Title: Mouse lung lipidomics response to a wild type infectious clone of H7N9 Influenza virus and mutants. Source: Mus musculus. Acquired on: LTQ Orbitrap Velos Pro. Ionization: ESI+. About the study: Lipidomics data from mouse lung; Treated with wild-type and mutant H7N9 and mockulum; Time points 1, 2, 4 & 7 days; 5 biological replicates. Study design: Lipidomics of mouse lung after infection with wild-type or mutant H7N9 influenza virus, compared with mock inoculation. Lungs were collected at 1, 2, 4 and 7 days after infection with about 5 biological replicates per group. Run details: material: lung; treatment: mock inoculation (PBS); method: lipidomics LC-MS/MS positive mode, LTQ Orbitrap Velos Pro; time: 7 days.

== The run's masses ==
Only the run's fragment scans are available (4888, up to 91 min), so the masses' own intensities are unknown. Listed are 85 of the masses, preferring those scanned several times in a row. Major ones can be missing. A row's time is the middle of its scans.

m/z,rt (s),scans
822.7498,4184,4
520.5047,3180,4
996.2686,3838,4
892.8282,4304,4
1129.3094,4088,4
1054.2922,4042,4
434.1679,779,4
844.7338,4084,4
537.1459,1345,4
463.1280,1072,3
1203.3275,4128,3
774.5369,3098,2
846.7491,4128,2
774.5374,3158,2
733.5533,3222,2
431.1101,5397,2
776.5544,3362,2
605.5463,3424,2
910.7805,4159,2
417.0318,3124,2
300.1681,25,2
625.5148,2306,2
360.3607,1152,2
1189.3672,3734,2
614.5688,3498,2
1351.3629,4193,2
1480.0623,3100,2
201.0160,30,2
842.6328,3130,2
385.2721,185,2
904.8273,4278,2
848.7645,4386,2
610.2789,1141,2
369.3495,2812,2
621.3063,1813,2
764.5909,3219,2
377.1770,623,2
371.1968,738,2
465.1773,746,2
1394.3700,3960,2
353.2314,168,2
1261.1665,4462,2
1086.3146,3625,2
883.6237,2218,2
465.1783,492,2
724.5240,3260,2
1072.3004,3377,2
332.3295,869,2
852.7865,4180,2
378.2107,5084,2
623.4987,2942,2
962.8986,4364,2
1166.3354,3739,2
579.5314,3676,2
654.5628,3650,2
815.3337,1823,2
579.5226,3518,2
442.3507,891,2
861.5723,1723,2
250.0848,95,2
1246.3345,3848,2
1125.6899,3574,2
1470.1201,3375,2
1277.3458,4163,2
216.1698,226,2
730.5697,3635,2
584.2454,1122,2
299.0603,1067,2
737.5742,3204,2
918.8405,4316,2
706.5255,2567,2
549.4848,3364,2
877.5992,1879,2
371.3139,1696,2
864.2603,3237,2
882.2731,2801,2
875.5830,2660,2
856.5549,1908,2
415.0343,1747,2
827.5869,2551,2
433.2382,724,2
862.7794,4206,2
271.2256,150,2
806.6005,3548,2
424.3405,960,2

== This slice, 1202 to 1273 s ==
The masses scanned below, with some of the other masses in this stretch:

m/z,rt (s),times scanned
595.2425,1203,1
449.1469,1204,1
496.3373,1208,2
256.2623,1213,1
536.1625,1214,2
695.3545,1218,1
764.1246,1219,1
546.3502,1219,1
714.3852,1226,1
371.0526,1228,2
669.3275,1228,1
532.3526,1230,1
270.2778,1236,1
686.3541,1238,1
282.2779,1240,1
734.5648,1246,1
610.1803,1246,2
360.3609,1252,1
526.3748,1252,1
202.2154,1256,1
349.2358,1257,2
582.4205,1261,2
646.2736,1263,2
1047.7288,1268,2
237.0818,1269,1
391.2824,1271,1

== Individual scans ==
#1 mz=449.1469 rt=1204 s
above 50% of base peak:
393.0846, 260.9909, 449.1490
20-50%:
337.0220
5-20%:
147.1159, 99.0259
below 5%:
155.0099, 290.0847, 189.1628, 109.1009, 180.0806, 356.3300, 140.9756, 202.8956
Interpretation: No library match. Tentative formulas, best first: C20H25N4O6S+ 0.35. Mass differences fit C4H8 to 393.0846. Fragments with one fitting formula: 147.1159 C11H15+.

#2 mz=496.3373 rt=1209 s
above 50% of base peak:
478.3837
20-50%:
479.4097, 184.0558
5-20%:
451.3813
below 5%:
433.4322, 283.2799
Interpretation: The ion is C24H51NO7P+. This scan alone may not settle the call. Much of the strong signal is not assigned to this ion.

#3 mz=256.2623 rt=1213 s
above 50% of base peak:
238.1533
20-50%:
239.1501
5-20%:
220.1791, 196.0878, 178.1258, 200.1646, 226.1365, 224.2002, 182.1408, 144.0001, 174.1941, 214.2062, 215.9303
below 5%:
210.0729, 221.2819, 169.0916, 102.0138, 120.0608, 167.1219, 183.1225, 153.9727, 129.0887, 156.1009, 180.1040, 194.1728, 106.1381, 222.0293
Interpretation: Ion formula probably C16H34NO+. This scan alone may not settle the call. Much of the strong signal is not assigned to this ion.

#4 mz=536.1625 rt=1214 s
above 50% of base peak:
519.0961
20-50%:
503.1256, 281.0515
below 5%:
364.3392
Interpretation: Likely siloxane background ion. This scan alone may not settle the call.

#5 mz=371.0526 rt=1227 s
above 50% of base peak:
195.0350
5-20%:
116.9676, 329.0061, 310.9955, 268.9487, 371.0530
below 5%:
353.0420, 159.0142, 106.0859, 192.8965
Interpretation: Likely metal adduct ion.

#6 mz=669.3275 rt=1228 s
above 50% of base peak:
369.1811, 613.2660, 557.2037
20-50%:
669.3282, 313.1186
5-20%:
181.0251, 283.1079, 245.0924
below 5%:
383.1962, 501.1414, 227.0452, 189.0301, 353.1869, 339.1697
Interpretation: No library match. Tentative formulas, best first: C41H46N2NaO5+ 0.14. Mass differences fit C4H8 to 613.2660.

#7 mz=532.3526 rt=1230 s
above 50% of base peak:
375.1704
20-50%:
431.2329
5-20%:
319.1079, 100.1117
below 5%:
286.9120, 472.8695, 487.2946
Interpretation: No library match. Tentative formulas, best first: C31H51NO4P+ 0.16. Fragments with one fitting formula: 100.1117 C6H14N+.

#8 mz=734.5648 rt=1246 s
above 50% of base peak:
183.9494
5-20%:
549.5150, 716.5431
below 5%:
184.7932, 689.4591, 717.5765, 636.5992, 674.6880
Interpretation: Ion formula probably C40H81NO8P+. This scan alone may not settle the call. Much of the strong signal is not assigned to this ion.

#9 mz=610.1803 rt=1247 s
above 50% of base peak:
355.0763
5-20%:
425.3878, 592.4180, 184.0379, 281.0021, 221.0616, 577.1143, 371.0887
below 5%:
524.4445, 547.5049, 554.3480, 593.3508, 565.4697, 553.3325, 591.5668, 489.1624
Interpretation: Likely siloxane background ion. This scan alone may not settle the call.

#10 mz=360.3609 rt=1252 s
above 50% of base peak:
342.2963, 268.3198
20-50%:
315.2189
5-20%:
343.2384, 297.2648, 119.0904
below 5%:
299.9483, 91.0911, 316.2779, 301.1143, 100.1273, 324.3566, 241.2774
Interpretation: Ion formula probably C25H46N+. This scan alone may not settle the call. Much of the strong signal is not assigned to this ion.

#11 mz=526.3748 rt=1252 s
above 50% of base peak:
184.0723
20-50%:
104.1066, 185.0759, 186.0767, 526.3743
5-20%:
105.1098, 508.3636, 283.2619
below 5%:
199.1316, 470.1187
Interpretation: The ion is C26H55NO7P+. What was isolated is the M+2 isotope of that ion.

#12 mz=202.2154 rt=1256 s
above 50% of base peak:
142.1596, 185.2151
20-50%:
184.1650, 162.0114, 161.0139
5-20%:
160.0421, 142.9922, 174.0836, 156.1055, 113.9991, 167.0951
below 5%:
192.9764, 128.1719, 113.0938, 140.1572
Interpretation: Ion formula probably C12H28NO+.

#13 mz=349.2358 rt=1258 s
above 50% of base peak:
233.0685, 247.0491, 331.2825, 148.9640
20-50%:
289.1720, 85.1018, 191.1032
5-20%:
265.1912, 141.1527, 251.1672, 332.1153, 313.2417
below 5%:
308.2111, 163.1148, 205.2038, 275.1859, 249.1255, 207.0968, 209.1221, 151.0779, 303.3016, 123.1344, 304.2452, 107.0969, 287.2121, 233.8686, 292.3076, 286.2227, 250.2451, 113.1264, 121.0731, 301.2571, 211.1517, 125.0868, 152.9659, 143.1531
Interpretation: Ion formula probably C21H33O4+. This scan alone may not settle the call. Much of the strong signal is not assigned to this ion.

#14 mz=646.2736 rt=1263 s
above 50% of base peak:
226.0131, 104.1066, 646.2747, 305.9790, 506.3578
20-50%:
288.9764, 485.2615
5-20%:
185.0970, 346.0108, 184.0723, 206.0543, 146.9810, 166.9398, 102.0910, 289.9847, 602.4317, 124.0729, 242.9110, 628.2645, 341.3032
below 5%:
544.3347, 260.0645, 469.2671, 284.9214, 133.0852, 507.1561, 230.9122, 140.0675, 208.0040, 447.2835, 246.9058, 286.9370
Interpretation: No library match. No formula scored well. Fragments with one fitting formula: 104.1066 C5H14NO+, 102.0910 C5H12NO+.

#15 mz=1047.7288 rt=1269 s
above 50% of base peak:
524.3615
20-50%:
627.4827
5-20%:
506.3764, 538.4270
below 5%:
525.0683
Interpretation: The ion is C52H109N2O14P2+. This scan alone may not settle the call. Much of the strong signal is not assigned to this ion.

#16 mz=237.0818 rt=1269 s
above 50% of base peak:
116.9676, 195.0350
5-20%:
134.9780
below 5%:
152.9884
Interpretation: Likely inorganic or metal-containing ion.

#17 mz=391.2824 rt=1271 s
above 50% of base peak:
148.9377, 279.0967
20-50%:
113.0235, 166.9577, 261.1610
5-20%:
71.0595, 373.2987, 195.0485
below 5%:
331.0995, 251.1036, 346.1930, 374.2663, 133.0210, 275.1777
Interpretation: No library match. No formula scored well. Fragments with one fitting formula: 113.0235 C5H5O3+, 71.0595 C3H7N2+.

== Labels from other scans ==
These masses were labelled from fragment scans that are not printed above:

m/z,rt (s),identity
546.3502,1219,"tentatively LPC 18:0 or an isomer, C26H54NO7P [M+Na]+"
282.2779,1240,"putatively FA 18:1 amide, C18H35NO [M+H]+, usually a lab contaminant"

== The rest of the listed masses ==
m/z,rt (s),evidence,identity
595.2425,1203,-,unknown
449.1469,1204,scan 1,unknown
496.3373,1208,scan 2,probably C24H51NO7P+ (the spectrum may be mixed)
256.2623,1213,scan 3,tentatively C16H34NO+ (the spectrum may be mixed)
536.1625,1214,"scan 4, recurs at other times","probably a siloxane background ion (perhaps background, or a peak's tail)"
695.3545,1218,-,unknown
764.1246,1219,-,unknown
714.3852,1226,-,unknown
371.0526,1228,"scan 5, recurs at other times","probably a metal adduct ion (perhaps background, or a peak's tail)"
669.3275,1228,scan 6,unknown
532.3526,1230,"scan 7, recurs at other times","unknown (perhaps background, or a peak's tail)"
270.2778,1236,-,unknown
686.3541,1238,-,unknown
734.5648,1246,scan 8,tentatively C40H81NO8P+ (the spectrum may be mixed)
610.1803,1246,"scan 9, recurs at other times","probably a siloxane background ion (perhaps background, or a peak's tail)"
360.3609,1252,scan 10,tentatively C25H46N+ (the spectrum may be mixed)
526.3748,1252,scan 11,perhaps an isotope peak of C26H55NO7P+
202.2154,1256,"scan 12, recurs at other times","tentatively C12H28NO+ (perhaps background, or a peak's tail)"
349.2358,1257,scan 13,tentatively C21H33O4+ (the spectrum may be mixed)
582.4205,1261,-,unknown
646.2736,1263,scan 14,unknown
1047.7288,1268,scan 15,probably C52H109N2O14P2+ (the spectrum may be mixed)
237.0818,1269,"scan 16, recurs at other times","probably an inorganic or metal-containing ion (perhaps background, or a peak's tail)"
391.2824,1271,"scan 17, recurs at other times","unknown (perhaps background, or a peak's tail)"